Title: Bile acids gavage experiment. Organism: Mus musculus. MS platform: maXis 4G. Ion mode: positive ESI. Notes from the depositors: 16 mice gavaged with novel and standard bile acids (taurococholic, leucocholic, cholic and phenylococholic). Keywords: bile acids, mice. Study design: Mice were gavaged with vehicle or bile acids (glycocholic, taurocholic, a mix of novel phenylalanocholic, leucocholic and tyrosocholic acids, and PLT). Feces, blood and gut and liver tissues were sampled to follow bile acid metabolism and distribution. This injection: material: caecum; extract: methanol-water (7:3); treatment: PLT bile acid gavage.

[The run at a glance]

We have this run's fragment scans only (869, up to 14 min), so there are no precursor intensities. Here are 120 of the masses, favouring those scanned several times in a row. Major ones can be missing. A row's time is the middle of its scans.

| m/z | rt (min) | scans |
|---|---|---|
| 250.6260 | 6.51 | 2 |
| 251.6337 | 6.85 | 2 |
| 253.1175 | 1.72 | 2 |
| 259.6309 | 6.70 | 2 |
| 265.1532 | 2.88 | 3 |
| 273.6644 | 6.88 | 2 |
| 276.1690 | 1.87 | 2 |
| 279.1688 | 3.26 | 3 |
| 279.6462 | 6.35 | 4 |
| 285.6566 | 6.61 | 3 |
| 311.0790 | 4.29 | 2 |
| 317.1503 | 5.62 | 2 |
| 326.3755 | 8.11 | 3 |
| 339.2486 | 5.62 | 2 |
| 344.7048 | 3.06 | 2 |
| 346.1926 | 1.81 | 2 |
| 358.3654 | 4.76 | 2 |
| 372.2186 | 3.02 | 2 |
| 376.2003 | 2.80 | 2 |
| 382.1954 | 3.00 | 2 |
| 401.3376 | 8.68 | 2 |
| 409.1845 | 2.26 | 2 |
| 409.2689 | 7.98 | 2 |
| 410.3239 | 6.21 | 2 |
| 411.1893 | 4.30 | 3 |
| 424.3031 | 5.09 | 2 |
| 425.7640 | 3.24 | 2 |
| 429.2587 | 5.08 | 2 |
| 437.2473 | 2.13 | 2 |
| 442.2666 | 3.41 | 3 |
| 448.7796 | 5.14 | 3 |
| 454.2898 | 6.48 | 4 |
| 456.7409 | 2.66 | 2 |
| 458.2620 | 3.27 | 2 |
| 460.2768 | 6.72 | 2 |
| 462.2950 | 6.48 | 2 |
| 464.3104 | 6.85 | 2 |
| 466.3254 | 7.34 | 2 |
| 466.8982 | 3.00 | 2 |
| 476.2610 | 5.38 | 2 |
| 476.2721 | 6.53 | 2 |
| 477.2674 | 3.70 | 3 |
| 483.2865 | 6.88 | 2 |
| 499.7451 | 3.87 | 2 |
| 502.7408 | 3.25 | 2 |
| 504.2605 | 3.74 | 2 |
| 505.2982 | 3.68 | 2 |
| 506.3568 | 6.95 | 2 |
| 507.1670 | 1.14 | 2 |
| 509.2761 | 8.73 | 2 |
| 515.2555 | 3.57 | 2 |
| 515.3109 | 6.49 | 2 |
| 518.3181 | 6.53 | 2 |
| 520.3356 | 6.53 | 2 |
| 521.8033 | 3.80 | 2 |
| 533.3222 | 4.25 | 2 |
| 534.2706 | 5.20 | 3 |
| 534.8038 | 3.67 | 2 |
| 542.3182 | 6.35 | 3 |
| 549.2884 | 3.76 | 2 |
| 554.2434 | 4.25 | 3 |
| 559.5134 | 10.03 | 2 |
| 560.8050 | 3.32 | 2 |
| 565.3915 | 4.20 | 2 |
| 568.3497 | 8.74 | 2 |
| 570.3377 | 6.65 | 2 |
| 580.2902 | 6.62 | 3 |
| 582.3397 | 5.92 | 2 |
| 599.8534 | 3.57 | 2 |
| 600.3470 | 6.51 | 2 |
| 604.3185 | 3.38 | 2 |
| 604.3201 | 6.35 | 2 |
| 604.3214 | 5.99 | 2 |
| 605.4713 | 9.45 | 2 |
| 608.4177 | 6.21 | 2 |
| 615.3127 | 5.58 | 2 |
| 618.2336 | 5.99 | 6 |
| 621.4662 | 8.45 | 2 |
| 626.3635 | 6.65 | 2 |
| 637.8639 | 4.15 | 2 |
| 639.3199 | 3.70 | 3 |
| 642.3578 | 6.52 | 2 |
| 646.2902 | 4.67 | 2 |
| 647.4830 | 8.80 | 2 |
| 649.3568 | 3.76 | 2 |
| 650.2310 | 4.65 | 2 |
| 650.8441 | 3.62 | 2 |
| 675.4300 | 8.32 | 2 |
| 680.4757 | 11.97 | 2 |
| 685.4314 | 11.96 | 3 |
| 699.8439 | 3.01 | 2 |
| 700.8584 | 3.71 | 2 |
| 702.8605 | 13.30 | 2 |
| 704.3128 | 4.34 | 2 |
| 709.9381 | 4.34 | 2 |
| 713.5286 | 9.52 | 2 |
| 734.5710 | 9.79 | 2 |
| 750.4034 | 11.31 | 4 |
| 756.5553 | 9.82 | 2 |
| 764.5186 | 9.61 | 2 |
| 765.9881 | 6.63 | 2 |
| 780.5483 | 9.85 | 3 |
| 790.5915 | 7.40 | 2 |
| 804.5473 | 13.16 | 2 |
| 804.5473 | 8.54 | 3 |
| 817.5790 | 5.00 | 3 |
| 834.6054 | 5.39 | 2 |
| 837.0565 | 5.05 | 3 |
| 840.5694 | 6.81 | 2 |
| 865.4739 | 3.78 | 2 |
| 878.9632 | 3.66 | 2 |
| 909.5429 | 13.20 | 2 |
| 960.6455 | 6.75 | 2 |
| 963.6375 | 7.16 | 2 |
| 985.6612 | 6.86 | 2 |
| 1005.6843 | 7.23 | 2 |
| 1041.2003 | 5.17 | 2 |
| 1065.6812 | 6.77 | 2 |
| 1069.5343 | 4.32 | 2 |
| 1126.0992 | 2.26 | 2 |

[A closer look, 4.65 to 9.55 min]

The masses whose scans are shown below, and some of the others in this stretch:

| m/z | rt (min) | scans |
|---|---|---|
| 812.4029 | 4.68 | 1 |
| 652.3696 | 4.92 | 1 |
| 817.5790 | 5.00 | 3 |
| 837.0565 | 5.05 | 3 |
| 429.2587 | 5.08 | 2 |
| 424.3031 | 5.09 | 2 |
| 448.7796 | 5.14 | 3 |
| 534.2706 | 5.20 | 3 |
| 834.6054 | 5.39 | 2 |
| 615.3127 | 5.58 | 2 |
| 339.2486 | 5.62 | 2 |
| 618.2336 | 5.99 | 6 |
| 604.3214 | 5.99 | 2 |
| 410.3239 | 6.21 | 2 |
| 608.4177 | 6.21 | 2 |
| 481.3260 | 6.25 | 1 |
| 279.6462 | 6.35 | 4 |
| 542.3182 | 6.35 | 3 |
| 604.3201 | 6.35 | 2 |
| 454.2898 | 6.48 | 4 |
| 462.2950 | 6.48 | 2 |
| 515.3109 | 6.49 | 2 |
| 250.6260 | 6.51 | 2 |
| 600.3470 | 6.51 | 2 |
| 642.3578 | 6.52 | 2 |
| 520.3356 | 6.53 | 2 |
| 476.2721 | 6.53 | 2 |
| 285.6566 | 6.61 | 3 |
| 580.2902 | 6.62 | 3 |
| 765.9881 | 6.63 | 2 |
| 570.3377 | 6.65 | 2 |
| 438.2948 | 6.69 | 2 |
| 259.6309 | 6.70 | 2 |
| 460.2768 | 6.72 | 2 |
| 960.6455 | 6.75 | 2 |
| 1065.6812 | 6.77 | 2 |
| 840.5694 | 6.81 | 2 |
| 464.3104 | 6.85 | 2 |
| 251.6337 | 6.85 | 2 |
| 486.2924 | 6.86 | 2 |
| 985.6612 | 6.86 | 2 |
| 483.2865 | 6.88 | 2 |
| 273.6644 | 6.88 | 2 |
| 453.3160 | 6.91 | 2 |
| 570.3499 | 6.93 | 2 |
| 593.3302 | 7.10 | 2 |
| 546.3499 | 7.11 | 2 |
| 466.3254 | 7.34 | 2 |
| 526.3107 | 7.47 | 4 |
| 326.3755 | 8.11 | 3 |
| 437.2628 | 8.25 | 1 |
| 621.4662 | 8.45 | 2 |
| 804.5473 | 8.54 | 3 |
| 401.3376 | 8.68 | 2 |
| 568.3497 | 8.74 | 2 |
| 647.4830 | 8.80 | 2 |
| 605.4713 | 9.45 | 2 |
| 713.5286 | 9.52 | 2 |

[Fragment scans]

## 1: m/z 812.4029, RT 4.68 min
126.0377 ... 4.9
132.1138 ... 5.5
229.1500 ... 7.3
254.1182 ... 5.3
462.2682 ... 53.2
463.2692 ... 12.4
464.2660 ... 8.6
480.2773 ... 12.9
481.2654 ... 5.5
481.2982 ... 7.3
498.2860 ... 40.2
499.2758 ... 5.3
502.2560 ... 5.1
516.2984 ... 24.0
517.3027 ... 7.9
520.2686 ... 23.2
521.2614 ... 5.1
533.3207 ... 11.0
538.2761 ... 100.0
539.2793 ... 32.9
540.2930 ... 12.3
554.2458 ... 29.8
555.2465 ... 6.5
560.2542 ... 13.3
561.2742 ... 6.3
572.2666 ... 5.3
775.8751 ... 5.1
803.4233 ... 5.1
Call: Ion formula probably C40H62NO16+. This scan alone may not settle the call. (p = 0.73).
Fragment ions:
254.1182 C16H16NO2+
462.2682 C22H40NO9+
464.2660 C25H38NO7+
480.2773 C29H38NO5+
481.2654 C22H41O11+
481.2982 C30H41O5+
498.2860 C29H40NO6+
499.2758 C22H43O12+
516.2984 C29H42NO7+
520.2686 C28H40O9+•
521.2614 C24H41O12+
533.3207 C26H47NO10+•
538.2761 C28H42O10+•
540.2930 C28H44O10+•
554.2458 C23H40NO14+
560.2542 C22H42NO15+
561.2742 C23H45O15+

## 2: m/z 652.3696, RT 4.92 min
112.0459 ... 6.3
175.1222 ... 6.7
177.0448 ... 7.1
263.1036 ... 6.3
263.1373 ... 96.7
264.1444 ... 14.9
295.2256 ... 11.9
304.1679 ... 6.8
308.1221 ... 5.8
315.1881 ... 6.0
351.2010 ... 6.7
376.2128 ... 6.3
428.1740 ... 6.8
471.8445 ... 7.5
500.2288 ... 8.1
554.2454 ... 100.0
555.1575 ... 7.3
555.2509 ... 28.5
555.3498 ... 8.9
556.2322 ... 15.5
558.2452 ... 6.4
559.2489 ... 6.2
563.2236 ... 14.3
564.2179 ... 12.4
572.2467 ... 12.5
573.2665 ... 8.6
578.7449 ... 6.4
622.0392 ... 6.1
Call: Formula: undetermined. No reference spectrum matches.

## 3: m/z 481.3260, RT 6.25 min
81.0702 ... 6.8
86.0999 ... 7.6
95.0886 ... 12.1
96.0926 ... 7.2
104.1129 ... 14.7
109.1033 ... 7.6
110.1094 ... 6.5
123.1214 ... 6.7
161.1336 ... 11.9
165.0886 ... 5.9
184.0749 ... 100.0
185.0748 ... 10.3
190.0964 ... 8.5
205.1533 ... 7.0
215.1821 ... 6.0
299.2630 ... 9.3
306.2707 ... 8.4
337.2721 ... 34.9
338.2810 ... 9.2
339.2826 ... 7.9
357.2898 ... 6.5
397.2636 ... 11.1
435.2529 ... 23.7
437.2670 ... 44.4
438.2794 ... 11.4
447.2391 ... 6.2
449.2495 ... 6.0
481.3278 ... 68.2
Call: Low-mass fragments fit 161.1336 C12H17+, 81.0702 C6H9+. Formula: undetermined. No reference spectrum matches.

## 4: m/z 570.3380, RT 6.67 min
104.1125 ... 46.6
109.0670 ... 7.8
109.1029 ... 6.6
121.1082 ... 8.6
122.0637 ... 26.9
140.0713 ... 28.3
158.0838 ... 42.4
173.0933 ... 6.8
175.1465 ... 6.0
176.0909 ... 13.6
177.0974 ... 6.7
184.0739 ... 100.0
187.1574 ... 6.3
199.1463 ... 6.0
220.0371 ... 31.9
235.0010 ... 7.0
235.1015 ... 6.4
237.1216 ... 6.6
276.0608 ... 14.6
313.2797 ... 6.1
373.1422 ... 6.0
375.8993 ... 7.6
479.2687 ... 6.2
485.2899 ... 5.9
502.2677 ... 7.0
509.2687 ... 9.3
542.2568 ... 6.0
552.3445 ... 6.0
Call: Low-mass fragments fit 140.0713 C7H10NO2+. Formula: undetermined. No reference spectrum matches.

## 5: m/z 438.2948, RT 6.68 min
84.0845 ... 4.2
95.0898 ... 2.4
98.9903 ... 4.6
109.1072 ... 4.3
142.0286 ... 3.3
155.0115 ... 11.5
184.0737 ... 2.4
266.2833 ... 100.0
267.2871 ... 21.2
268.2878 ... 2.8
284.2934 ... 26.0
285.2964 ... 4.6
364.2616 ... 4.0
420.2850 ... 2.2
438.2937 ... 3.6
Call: C21H45NO6P+; most likely C21H44NO6P as [M+H]+. No structure assigned. This scan alone may not settle the call. (p = 0.75).
Fragment ions:
155.0115 C3H8O5P+
266.2833 C18H36N+ (loss of C3H9O6P)
438.2937 C21H45NO6P+ precursor

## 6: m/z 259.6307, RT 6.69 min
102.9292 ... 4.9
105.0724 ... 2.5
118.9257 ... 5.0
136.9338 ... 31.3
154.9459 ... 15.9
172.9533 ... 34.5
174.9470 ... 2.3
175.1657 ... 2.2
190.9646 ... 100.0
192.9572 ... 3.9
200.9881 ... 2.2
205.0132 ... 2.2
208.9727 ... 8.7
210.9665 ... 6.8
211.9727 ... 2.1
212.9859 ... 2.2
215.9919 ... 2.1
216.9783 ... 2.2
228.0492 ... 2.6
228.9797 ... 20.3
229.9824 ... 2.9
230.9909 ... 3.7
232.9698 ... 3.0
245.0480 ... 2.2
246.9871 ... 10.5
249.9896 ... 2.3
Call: Likely inorganic or metal-containing ion. (p = 0.80)

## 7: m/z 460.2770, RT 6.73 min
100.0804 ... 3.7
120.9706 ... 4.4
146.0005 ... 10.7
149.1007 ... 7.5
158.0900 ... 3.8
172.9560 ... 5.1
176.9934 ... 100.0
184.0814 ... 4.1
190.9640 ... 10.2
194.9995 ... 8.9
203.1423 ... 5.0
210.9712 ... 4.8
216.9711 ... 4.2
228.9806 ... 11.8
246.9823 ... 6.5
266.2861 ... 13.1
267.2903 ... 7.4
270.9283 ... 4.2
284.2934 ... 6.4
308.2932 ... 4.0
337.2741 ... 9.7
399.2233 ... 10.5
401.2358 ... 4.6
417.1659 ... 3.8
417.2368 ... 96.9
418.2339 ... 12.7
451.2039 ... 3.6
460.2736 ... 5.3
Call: Appears at about the same time as scan 5, and together they fit one molecule, C21H44NO6P, as [M+H]+ there and [M+Na]+ here. Tentatively the lipid LPE O-16:1 (C21H44NO6P, [M+Na]+). (p = 0.59).
Fragment ions:
146.0005 C4H5NO3P+
176.9934 C3H7NaO5P+
203.1423 C14H19O+
266.2861 C18H36N+ (loss of C3H8NaO6P)
308.2932 C18H39NNaO+ (loss of C3H5O5P)
417.2368 C19H39NaO6P+ (loss of C2H5N)
418.2339 C18H38NNaO6P+ (loss of C3H6)

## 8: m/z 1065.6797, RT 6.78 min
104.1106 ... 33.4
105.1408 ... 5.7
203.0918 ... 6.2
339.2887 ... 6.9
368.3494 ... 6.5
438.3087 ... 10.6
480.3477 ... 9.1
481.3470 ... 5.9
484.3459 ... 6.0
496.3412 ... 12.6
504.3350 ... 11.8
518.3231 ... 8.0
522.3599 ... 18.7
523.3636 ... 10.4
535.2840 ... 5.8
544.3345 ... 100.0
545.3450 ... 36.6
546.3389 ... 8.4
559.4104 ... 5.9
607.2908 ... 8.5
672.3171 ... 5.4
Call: Composition C52H104N2NaO14P2+; not identified further. Much of the strong signal is not assigned to this ion.

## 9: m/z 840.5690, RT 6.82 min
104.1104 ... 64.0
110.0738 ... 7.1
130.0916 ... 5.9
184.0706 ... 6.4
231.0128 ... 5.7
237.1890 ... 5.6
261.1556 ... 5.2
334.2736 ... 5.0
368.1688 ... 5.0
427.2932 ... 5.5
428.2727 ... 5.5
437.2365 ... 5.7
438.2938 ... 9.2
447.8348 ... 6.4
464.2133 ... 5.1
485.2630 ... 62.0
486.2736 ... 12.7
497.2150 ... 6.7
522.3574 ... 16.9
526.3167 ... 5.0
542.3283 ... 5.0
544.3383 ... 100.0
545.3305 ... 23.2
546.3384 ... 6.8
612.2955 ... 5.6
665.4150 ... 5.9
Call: Tentatively the lipid PC 36:2;O2 (C44H84NO10P, [M+Na]+). This ion alone may not settle the call. (p = 0.61).
Fragment ions:
368.1688 C16H27NNaO7+
485.2630 C23H43NaO7P+
522.3574 C26H53NO7P+
526.3167 C24H49NO9P+
665.4150 C35H63NaO8P+ (loss of C9H21NO2)

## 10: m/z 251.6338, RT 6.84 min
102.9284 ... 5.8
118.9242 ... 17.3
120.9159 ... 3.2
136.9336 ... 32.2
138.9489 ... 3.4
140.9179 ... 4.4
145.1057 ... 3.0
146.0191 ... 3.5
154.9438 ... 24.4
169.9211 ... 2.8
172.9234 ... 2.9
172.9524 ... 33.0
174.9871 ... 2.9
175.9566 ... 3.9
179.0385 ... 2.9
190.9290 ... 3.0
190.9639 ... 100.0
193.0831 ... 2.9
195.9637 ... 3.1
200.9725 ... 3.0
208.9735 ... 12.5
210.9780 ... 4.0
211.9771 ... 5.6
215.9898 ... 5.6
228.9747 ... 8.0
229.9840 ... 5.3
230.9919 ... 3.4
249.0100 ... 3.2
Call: Likely inorganic or metal-containing ion. (p = 0.80)

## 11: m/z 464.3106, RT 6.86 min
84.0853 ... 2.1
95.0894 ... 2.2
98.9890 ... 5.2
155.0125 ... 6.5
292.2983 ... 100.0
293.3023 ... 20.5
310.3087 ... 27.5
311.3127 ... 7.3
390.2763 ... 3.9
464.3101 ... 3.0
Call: Composition C23H47NO6P+; not identified further. This scan alone may not settle the call.

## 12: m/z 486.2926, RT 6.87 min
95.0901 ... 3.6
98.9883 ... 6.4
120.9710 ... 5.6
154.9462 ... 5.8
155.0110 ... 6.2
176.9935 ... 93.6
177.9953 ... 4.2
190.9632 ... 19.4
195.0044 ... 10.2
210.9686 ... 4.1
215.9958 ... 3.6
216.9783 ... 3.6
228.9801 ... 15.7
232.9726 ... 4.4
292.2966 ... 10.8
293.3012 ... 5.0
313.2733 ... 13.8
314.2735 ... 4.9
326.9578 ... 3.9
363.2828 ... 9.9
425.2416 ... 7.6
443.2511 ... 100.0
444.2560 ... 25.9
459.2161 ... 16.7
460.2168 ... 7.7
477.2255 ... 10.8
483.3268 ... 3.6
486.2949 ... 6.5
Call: Composition C23H46NNaO6P+; not identified further.

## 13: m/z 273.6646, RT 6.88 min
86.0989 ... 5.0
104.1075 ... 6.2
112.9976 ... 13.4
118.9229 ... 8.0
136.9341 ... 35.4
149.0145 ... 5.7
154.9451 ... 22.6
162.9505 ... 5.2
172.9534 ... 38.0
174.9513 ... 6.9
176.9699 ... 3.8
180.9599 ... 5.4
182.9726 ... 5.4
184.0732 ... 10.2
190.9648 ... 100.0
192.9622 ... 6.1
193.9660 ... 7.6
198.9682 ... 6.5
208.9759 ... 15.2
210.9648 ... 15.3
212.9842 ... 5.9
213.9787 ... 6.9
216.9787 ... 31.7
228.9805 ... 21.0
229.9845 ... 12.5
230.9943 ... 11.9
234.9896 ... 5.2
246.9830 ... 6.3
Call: Likely inorganic or metal-containing ion. (p = 0.80)

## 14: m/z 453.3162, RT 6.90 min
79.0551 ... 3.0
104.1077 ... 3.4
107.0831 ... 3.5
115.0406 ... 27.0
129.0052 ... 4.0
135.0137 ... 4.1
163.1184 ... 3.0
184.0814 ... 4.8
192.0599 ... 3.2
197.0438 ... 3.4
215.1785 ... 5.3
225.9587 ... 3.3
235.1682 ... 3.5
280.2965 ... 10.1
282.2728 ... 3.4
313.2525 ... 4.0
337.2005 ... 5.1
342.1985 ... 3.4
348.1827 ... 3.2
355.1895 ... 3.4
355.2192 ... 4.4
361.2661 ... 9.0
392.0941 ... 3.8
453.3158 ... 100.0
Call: Low-mass fragments fit 104.1077 C5H14NO+, 79.0551 C6H7+. Formula: undetermined. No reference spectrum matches.

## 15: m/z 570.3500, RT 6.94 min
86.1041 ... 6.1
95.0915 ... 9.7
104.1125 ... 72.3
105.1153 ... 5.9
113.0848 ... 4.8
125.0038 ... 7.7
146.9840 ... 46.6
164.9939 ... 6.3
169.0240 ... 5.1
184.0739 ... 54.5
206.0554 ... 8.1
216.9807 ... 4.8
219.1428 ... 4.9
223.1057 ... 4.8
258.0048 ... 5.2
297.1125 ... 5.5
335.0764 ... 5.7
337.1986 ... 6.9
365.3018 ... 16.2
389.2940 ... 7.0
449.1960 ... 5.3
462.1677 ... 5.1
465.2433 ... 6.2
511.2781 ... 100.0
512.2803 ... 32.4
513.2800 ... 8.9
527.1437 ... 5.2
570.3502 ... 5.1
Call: Tentatively the lipid LPC 20:2 (C28H54NO7P, [M+Na]+). (p = 0.50).
Fragment ions:
146.9840 C4H4O4P+
206.0554 C5H14NNaO4P+
365.3018 C21H42NaO3+
511.2781 C25H45NaO7P+ (loss of C3H9N)
570.3502 C28H54NNaO7P+ precursor

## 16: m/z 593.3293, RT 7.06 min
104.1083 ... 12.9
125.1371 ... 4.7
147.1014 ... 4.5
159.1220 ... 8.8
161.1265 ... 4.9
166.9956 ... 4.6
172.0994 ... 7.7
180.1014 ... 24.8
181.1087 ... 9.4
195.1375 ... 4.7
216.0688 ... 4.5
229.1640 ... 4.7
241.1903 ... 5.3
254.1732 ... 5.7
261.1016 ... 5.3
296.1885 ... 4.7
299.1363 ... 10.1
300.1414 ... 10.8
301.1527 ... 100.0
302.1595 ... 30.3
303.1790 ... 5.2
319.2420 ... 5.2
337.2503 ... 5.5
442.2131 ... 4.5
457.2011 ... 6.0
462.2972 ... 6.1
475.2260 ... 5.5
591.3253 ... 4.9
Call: Ion formula probably C33H45N4O6+. (p = 0.66). Class: Tetrapyrroles and derivatives.
Fragment ions:
147.1014 C7H15O3+
180.1014 C10H14NO2+
181.1087 C8H13N4O+
195.1375 C12H19O2+
241.1903 C13H25N2O2+
261.1016 C17H13N2O+
299.1363 C12H19N4O5+
302.1595 C14H24NO6+
319.2420 C24H31+
337.2503 C19H33N2O3+
462.2972 C25H40N3O5+ (loss of C8H5NO)
Chance of each structure for C33H44N4O6 [M+H]+:
Urobilinogen, CCC1=C(C)C(Cc2[nH]c(Cc3[nH]c(CC4NC(=O)C(C)=C4CC)c(C)c3CCC(=O)O)c(CCC(=O)O)c2C)NC1=O 22%
something else 78%

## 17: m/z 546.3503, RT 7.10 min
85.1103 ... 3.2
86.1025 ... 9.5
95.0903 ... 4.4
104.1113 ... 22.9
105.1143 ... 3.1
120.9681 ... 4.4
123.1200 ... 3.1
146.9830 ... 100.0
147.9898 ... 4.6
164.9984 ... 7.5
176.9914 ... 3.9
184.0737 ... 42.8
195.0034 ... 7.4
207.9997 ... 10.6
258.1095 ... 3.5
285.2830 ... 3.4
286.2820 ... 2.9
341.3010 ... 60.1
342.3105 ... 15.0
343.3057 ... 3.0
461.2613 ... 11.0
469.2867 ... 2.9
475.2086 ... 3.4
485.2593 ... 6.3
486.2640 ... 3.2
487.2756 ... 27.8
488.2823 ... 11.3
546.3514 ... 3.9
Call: Ion formula probably C26H54NNaO7P+. This scan alone may not settle the call.

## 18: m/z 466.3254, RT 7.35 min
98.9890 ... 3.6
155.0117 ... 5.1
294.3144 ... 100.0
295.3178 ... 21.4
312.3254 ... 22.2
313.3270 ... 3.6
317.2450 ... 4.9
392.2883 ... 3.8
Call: Composition C23H49NO6P+; not identified further. (p = 0.95). Class: Glycerophospholipids. This scan alone may not settle the call.
Fragment ions:
294.3144 C20H40N+ (loss of C3H9O6P)
312.3254 C20H42NO+ (loss of C3H7O5P)

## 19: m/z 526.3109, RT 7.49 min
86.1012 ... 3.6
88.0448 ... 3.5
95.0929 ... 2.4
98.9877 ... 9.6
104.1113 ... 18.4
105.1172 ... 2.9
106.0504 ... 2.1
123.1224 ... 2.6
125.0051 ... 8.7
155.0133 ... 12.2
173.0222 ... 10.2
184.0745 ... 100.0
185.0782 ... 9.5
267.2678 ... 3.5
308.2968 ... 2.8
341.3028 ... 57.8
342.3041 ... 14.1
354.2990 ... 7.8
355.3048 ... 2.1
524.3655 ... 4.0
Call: Tentatively the lipid LPS 18:0 (C24H48NO9P, [M+H]+). (p = 0.57).
Fragment ions:
173.0222 C3H10O6P+
184.0745 C5H15NO4P+
354.2990 C21H40NO3+ (loss of C3H9O6P)

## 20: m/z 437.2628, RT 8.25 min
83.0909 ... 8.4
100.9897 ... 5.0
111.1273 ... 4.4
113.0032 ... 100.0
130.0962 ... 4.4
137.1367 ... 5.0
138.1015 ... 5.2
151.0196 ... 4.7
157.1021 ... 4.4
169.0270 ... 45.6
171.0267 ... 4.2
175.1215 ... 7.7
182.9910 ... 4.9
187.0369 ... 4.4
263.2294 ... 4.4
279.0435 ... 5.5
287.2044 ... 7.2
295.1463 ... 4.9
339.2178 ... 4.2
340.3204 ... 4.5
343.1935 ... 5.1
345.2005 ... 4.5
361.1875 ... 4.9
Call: Ion formula probably C26H38NaO4+. This ion alone may not settle the call. Much of the strong signal is not assigned to this ion.

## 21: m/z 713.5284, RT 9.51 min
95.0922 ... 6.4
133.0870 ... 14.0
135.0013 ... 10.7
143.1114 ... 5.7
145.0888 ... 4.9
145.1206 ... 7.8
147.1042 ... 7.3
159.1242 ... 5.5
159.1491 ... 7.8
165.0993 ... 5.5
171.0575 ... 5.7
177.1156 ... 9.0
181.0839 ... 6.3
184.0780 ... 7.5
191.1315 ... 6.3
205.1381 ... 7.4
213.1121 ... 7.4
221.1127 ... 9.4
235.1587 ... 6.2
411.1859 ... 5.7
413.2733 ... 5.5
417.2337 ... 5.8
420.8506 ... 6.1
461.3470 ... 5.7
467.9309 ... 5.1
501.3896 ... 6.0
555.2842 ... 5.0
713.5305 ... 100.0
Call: Ion formula probably C42H74NaO7+. This ion alone may not settle the call.

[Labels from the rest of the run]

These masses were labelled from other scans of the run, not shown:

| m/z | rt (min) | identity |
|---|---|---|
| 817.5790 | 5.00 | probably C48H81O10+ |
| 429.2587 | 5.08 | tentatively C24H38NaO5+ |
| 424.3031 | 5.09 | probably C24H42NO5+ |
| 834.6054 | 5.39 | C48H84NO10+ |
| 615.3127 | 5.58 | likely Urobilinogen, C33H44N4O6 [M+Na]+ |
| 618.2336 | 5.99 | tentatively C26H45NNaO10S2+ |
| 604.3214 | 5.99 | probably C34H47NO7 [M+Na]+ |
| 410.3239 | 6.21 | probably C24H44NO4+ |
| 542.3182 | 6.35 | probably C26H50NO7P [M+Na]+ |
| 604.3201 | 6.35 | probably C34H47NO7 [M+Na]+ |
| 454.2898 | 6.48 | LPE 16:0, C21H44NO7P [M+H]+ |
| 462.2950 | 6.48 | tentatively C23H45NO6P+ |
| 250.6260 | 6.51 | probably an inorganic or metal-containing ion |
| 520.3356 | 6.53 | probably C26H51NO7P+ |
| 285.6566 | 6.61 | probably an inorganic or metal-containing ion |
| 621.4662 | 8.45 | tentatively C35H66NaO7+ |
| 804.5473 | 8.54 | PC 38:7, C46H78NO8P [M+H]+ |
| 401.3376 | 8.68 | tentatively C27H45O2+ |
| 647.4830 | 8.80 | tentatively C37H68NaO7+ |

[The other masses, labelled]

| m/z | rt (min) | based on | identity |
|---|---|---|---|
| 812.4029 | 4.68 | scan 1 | tentatively C40H62NO16+ |
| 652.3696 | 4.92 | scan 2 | unlabelled |
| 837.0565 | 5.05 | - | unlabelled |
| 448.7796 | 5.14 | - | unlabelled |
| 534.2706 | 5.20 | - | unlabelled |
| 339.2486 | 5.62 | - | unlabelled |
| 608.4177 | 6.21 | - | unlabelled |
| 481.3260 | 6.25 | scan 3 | unlabelled |
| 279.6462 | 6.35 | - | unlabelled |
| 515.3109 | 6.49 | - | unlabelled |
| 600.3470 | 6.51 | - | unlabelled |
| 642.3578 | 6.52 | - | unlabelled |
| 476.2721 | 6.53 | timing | probably [M+Na]+ of the molecule that gives 454.2898 (LPE 16:0) |
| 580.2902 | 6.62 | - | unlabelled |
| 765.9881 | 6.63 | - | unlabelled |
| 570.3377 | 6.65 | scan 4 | unlabelled |
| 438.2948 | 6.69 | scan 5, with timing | probably [M+H]+ of the molecule that gives 460.2768 (tentatively LPE O-16:1) |
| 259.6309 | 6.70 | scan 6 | probably an inorganic or metal-containing ion |
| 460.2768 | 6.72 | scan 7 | tentatively LPE O-16:1, C21H44NO6P [M+Na]+ |
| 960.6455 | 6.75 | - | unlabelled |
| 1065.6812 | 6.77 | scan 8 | probably C52H104N2NaO14P2+ (the spectrum may be mixed) |
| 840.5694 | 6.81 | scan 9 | tentatively PC 36:2;O2, C44H84NO10P [M+Na]+ |
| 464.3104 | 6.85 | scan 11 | probably C23H47NO6P+ |
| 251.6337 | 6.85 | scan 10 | probably an inorganic or metal-containing ion |
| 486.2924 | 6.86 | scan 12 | probably C23H46NNaO6P+ |
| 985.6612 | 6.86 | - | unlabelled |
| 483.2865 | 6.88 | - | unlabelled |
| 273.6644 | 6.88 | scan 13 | probably an inorganic or metal-containing ion |
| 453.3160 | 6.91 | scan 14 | unlabelled |
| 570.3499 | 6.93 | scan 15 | tentatively LPC 20:2, C28H54NO7P [M+Na]+ |
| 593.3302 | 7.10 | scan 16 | tentatively C33H45N4O6+ |
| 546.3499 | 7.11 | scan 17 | tentatively C26H54NNaO7P+ |
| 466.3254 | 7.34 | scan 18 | probably C23H49NO6P+ |
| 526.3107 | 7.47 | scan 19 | tentatively LPS 18:0, C24H48NO9P [M+H]+ |
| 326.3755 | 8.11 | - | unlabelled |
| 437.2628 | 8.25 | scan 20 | tentatively C26H38NaO4+ (the spectrum may be mixed) |
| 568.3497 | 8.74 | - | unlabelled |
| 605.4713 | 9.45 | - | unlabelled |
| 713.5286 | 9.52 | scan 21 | tentatively C42H74NaO7+ |

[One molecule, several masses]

- At 6.48 min, 2 masses probably come from one molecule, LPE 16:0 (C21H44NO7P): 454.2898 [M+H]+ and 476.2721 [M+Na]+.
- At 6.72 min, 2 masses probably come from one molecule, tentatively LPE O-16:1 (C21H44NO6P): 460.2768 [M+Na]+ and 438.2948 [M+H]+.